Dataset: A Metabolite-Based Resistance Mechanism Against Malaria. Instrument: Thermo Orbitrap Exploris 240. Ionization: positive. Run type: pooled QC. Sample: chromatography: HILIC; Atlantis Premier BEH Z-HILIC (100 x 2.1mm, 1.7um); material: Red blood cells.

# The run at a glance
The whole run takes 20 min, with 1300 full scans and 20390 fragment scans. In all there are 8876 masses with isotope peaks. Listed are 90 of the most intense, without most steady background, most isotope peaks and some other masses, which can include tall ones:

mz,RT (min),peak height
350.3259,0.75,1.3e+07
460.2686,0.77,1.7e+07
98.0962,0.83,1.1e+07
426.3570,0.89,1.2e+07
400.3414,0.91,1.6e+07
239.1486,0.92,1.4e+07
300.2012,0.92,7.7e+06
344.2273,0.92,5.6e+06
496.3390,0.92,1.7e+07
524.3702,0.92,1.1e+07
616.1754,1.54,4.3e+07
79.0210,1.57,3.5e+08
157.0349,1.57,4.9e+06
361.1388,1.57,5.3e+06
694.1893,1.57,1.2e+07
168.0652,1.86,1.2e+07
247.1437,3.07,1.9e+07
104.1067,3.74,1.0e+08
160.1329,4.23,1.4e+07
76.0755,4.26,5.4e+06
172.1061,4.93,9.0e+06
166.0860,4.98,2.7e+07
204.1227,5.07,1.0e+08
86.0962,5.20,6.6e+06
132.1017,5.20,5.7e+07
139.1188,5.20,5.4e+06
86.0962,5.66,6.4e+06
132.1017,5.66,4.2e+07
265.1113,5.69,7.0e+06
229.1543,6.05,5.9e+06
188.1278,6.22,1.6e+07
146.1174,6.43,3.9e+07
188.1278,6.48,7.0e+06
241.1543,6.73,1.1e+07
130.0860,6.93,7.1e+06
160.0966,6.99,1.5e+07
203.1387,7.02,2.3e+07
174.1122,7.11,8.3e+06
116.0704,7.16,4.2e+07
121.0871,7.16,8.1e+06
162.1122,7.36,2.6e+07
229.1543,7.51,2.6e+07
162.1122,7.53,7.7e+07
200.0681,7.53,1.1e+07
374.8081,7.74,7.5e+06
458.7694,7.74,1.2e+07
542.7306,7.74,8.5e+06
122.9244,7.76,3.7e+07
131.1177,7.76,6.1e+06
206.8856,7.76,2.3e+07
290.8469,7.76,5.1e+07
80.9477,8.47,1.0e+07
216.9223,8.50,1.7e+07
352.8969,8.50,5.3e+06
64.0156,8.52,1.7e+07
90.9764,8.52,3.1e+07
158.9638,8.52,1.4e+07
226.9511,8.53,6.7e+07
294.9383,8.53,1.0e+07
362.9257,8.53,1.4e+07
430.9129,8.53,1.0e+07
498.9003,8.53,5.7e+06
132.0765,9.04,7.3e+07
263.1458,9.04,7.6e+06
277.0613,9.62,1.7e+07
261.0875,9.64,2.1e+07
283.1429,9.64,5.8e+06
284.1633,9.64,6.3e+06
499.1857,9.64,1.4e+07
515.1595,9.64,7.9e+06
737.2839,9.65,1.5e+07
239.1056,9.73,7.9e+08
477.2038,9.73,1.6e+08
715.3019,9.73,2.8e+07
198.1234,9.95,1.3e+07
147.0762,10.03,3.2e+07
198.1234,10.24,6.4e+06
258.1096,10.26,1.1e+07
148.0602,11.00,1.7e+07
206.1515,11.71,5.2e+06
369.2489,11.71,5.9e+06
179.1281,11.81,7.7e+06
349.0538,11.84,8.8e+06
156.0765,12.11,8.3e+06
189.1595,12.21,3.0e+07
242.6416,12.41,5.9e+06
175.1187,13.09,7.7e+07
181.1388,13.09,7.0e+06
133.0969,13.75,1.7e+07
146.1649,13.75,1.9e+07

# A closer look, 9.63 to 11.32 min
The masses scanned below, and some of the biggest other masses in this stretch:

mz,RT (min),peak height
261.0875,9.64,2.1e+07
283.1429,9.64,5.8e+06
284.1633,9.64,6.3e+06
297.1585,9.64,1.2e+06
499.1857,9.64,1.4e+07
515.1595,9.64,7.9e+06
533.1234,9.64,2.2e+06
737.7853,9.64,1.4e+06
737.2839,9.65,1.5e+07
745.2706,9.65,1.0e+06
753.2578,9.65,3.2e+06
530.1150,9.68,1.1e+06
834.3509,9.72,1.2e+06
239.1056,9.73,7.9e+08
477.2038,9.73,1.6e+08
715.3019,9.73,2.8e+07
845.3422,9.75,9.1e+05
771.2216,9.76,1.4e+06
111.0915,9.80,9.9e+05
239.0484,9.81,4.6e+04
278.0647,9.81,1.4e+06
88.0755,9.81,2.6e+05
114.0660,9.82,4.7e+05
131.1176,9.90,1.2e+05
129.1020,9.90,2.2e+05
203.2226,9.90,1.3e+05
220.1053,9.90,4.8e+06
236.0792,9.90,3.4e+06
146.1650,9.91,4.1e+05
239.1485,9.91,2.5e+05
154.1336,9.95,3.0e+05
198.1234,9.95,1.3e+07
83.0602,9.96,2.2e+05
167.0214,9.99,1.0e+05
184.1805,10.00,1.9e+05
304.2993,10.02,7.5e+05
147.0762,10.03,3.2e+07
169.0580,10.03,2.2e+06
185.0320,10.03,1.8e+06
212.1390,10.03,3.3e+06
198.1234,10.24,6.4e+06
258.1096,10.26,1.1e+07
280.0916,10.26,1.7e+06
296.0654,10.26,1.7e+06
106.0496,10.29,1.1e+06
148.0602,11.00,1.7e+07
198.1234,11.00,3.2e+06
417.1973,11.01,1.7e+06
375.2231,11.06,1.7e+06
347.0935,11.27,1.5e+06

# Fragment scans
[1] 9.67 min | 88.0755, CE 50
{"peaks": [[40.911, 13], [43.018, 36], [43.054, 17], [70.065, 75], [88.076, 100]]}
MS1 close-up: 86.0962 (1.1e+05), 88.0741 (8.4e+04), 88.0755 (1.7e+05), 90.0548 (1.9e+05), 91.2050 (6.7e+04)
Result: Ion formula C4H10NO+; adduct and structure open. Possibly formed in the source. (p = 1.00).
Annotated peaks: 43.018 C2H3O+; 43.054 C3H7+; 70.065 C4H8N+; 88.076 C4H10NO+ precursor

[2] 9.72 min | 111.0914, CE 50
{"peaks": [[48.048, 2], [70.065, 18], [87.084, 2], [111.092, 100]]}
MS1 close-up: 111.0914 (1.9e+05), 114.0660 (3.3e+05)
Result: Ion formula C6H11N2+; adduct and structure open. (p = 0.99).
Annotated peaks: 70.065 C4H8N+; 111.092 C6H11N2+ precursor

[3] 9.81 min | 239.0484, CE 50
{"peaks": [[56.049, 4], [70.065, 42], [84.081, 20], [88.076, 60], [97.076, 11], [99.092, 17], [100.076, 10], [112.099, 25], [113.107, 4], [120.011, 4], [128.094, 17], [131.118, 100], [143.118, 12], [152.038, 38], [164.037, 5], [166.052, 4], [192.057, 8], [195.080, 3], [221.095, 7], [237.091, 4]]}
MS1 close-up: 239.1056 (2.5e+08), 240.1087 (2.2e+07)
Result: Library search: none. No confident formula. By mass alone: 97.076 C5H9N2+, 70.065 C4H8N+. The spectrum may be mixed.

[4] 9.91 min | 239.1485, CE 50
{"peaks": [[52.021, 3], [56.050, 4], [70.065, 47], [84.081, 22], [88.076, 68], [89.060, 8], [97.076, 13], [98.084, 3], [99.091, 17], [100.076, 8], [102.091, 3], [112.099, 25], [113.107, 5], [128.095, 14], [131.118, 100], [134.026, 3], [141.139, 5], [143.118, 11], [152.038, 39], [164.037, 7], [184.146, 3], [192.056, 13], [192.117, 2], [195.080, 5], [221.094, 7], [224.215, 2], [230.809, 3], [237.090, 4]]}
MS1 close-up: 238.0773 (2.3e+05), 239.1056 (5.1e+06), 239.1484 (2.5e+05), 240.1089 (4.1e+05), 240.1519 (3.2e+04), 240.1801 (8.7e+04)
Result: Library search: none. No confident formula. By mass alone: 143.118 C7H15N2O+, 131.118 C6H15N2O+, 113.107 C6H13N2+, 100.076 C5H10NO+, 99.091 C5H11N2+, 97.076 C5H9N2+, 89.060 C4H9O2+, 88.076 C4H10NO+, 84.081 C5H10N+, 70.065 C4H8N+. The spectrum may be mixed.

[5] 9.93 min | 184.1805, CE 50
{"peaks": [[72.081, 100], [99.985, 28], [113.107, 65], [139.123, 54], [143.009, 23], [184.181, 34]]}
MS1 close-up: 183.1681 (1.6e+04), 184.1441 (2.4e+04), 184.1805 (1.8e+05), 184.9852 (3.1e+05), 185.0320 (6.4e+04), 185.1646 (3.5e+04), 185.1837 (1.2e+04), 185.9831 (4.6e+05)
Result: C10H22N3+; most likely C10H21N3 as [M+H]+. No structure assigned. (p = 0.82).
Annotated peaks: 72.081 C4H10N+; 113.107 C6H13N2+; 139.123 C8H15N2+; 184.181 C10H22N3+ precursor

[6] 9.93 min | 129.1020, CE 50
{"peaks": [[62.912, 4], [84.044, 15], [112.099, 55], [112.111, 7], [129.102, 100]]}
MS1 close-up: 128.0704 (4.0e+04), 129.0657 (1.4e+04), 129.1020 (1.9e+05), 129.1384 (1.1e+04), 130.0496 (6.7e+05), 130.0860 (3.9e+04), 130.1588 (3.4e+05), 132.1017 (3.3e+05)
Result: C6H13N2O+; most likely C6H12N2O as [M+H]+. No structure assigned. (p = 0.73).
Annotated peaks: 84.044 C4H6NO+; 129.102 C6H13N2O+ precursor

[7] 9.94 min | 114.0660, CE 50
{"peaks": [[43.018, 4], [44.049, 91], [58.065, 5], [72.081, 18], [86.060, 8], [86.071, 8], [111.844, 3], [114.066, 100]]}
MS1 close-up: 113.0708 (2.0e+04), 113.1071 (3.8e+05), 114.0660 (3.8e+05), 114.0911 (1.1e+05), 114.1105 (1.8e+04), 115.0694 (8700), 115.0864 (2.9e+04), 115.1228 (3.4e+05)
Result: Likely Creatinine, CN1CC(=O)NC1=N (C4H7N3O, [M+H]+). (p = 0.87).
Chance of each structure for C4H7N3O [M+H]+: Creatinine, CN1CC(=O)NC1=N: 0.87; other: 0.13
Annotated peaks: 43.018 C2H3O+; 44.049 C2H6N+; 58.065 C3H8N+; 86.071 C3H8N3+; 114.066 C4H8N3O+ precursor

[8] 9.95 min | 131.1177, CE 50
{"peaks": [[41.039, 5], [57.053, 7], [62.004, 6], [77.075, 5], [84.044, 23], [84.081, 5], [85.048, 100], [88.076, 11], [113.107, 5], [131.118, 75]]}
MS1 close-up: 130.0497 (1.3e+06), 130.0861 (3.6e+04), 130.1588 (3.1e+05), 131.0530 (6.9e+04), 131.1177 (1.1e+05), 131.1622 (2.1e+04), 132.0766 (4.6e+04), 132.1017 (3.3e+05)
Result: Best ion formula, uncertain: C6H15N2O+. Possibly formed in the source. Some main peaks are unassigned, so the spectrum may be mixed. The spectrum may be mixed.

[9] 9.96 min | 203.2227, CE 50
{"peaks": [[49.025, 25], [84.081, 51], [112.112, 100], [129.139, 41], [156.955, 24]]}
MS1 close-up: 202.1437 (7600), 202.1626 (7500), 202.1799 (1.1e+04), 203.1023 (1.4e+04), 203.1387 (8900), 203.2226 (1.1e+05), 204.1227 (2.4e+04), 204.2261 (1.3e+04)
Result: Ion formula C10H27N4+; adduct and structure open. Some main peaks are unassigned, so the spectrum may be mixed.

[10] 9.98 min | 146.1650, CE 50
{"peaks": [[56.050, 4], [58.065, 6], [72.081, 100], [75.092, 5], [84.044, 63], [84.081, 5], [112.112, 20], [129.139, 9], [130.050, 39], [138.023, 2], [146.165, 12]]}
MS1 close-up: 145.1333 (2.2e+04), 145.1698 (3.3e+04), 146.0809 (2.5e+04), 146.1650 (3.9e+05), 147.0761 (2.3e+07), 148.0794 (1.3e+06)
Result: C7H19N3, seen as [M+H]+; assigned to spermidine, NCCCCNCCCN. Some main peaks are unassigned, so the spectrum may be mixed.

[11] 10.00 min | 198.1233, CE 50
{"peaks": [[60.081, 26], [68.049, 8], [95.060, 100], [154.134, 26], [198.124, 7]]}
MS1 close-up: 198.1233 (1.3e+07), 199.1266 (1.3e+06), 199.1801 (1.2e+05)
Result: Likely Hercynine, C[N+](C)(C)C(Cc1cnc[nH]1)C(=O)[O-] (C9H15N3O2, [M+H]+). (p = 0.71).
Chance of each structure for C9H15N3O2 [M+H]+: Hercynine, C[N+](C)(C)C(Cc1cnc[nH]1)C(=O)[O-]: 0.71; other: 0.29
Annotated peaks: 60.081 C3H10N+ protonated trimethylamine; 68.049 C4H6N+; 95.060 C5H7N2+; 154.134 C8H16N3+; 198.124 C9H16N3O2+ precursor

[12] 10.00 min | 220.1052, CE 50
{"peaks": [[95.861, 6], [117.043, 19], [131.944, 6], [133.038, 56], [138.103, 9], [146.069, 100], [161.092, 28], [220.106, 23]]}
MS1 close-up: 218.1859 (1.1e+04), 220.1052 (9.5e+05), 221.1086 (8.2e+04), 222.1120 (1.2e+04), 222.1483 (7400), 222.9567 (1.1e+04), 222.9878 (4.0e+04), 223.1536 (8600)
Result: Comes out with scan 11, and together they fit one molecule, C9H15N3O2, as [M+H]+ there and [M+Na]+ here. [M+Na]+ of C9H15N3O2; best candidate, uncertain: Hercynine, C[N+](C)(C)C(Cc1cnc[nH]1)C(=O)[O-]. (p = 0.58).
Chance of each structure for C9H15N3O2 [M+Na]+: Hercynine, C[N+](C)(C)C(Cc1cnc[nH]1)C(=O)[O-]: 0.58; other: 0.42
Annotated peaks: 117.043 C5H6N2Na+; 133.038 C5H6N2NaO+; 138.103 C7H12N3+; 146.069 C6H9N3Na+; 220.106 C9H15N3NaO2+ precursor

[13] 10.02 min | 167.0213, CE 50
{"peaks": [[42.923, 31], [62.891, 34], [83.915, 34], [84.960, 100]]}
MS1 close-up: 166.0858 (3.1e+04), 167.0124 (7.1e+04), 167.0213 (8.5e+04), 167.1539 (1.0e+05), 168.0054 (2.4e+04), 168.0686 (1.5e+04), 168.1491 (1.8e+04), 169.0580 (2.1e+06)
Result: Likely inorganic or metal-containing ion. (p = 0.65) The spectrum may be mixed.

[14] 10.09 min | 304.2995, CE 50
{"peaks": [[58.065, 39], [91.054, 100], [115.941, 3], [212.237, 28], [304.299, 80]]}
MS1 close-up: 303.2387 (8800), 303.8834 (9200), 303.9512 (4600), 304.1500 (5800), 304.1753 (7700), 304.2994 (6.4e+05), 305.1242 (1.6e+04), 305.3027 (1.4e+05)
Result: Benzododecinium, CCCCCCCCCCCC[N+](C)(C)Cc1ccccc1 or a close isomer (C21H38N, [M]+). (p = 0.97).
Annotated peaks: 58.065 C3H8N+; 91.054 C7H7+; 212.237 C14H30N+; 304.299 C21H38N+ precursor

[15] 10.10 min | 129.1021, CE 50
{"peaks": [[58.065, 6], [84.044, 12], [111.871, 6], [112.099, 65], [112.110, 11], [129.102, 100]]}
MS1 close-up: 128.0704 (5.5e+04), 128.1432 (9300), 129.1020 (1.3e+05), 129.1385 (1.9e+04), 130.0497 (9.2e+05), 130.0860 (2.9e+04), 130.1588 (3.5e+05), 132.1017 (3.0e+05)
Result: C6H13N2O+; most likely C6H12N2O as [M+H]+. No structure assigned. (p = 0.73).
Chance of each structure for C6H12N2O [M+H]+: 4-hydroxy-1,5-dimethyl-2,3-dihydropyrazine, CC1=CN(C)CCN1O: 0.08; CCC1=NCCCN1O: 0.05; N-ethylazetidine-1-carboxamide, CCNC(=O)N1CCC1: 0.04; other: 0.83
Annotated peaks: 58.065 C3H8N+; 84.044 C4H6NO+; 129.102 C6H13N2O+ precursor

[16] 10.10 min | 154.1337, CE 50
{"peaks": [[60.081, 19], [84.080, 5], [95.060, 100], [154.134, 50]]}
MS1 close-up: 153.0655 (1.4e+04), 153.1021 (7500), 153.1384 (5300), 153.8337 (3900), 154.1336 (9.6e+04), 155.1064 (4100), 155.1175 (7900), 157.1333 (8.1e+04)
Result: Elutes with scan 11, which has this ion among its fragments, so it may be a piece broken off in the ion source. Without that clue: Ion formula C8H16N3+; adduct and structure open. Possibly formed in the source. (p = 0.99).
Annotated peaks: 60.081 C3H10N+; 84.080 C5H10N+; 95.060 C5H7N2+; 154.134 C8H16N3+ precursor

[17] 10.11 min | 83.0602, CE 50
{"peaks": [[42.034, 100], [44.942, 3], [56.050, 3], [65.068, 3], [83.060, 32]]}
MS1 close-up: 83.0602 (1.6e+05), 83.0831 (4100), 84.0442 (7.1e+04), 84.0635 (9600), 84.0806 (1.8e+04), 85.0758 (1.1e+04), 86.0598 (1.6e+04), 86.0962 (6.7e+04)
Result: Ion formula C4H7N2+; adduct and structure open. (p = 1.00). Likely class: Azoles.
Annotated peaks: 42.034 C2H4N+; 83.060 C4H7N2+ precursor

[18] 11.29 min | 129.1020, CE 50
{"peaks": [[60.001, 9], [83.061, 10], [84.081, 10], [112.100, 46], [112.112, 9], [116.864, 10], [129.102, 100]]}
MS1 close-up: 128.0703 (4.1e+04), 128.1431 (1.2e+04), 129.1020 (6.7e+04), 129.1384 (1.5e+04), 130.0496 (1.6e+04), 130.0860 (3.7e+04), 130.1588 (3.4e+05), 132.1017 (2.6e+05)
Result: Ion formula C6H13N2O+; adduct and structure open. (p = 1.00).
Chance of each structure for C6H12N2O [M+H]+: 1-oxido-4-aza-1-azoniabicyclo[2.2.2]octane, [O-][N+]12CCN(CC1)CC2: 0.22; 6-hydroxy-1,6-diazabicyclo[3.2.1]octane, ON1CN2CCCC1C2: 0.04; other: 0.74
Annotated peaks: 83.061 C4H7N2+; 84.081 C5H10N+; 129.102 C6H13N2O+ precursor

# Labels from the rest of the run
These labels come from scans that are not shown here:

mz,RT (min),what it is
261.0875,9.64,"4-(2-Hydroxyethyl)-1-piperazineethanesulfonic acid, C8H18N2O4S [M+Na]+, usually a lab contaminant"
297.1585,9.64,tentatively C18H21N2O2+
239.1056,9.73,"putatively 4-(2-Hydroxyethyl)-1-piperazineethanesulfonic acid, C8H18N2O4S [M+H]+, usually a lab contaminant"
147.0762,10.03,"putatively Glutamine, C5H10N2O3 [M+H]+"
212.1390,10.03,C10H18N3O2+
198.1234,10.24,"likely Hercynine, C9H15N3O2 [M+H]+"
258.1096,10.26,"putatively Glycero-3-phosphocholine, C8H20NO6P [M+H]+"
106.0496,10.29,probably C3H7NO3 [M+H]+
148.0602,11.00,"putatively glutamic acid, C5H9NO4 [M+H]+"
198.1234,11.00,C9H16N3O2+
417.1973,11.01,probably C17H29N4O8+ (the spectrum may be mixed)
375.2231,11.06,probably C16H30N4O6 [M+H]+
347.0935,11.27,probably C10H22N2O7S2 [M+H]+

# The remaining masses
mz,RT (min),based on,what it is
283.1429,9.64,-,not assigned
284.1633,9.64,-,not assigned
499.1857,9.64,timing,"probably [2M+Na]+ of the molecule that gives 261.0875 (C8H18N2O4S), usually a lab contaminant"
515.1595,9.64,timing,"probably [2M+K]+ of the molecule that gives 261.0875 (C8H18N2O4S), usually a lab contaminant"
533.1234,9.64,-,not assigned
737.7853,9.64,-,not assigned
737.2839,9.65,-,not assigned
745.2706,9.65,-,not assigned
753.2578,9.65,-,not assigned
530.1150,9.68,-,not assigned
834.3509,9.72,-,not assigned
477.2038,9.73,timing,"probably [2M+H]+ of the molecule that gives 239.1056 (C8H18N2O4S), usually a lab contaminant"
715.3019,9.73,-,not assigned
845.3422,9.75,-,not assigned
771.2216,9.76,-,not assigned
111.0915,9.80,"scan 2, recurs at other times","C6H11N2+ (perhaps background, or a peak's tail)"
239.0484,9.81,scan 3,not assigned
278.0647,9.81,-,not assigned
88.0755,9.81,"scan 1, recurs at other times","C4H10NO+ (perhaps background, or a peak's tail)"
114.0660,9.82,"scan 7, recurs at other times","likely Creatinine, C4H7N3O [M+H]+ (perhaps background, or a peak's tail)"
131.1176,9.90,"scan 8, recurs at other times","tentatively C6H15N2O+ (the spectrum may be mixed) (perhaps background, or a peak's tail)"
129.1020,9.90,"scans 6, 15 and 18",probably C6H12N2O [M+H]+
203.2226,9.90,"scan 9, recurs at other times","probably C10H27N4+ (the spectrum may be mixed) (perhaps background, or a peak's tail)"
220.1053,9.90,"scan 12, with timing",probably [M+Na]+ of the molecule that gives 198.1234 (likely Hercynine)
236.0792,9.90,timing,probably [M+K]+ of the molecule that gives 198.1234 (likely Hercynine)
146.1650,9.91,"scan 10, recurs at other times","likely spermidine, C7H19N3 [M+H]+ (the spectrum may be mixed) (perhaps background, or a peak's tail)"
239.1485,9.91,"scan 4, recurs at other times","not assigned (perhaps background, or a peak's tail)"
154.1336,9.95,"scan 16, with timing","C8H16N3+, probably an in-source fragment of the molecule that gives 198.1234 (likely Hercynine)"
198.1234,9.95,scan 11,"likely Hercynine, C9H15N3O2 [M+H]+"
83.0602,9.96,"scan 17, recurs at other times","C4H7N2+ (perhaps background, or a peak's tail)"
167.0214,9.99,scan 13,probably an inorganic or metal-containing ion
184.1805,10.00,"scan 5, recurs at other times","probably C10H21N3 [M+H]+ (perhaps background, or a peak's tail)"
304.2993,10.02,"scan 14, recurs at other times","Benzododecinium or an isomer, C21H38N [M]+, usually a lab contaminant (perhaps background, or a peak's tail)"
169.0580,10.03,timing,probably [M+Na]+ of the molecule that gives 147.0762 (putatively Glutamine)
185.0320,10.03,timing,probably [M+K]+ of the molecule that gives 147.0762 (putatively Glutamine)
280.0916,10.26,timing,probably [M+Na]+ of the molecule that gives 258.1096 (putatively Glycero-3-phosphocholine)
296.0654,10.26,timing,probably [M+K]+ of the molecule that gives 258.1096 (putatively Glycero-3-phosphocholine)

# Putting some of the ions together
- At 9.64 min, 3 masses probably come from one molecule, 4-(2-Hydroxyethyl)-1-piperazineethanesulfonic acid (C8H18N2O4S), usually a lab contaminant: 261.0875 [M+Na]+, 499.1857 [2M+Na]+ and 515.1595 [2M+K]+.
- At 9.73 min, 2 masses probably come from one molecule, putatively 4-(2-Hydroxyethyl)-1-piperazineethanesulfonic acid (C8H18N2O4S), usually a lab contaminant: 239.1056 [M+H]+ and 477.2038 [2M+H]+.
- At 9.95 min, 4 masses probably come from one molecule, likely Hercynine (C9H15N3O2): 198.1234 [M+H]+, 220.1053 [M+Na]+, 236.0792 [M+K]+ and 154.1336 fragment.
- At 10.03 min, 3 masses probably come from one molecule, putatively Glutamine (C5H10N2O3): 147.0762 [M+H]+, 169.0580 [M+Na]+ and 185.0320 [M+K]+.
- At 10.26 min, 3 masses probably come from one molecule, putatively Glycero-3-phosphocholine (C8H20NO6P): 258.1096 [M+H]+, 280.0916 [M+Na]+ and 296.0654 [M+K]+.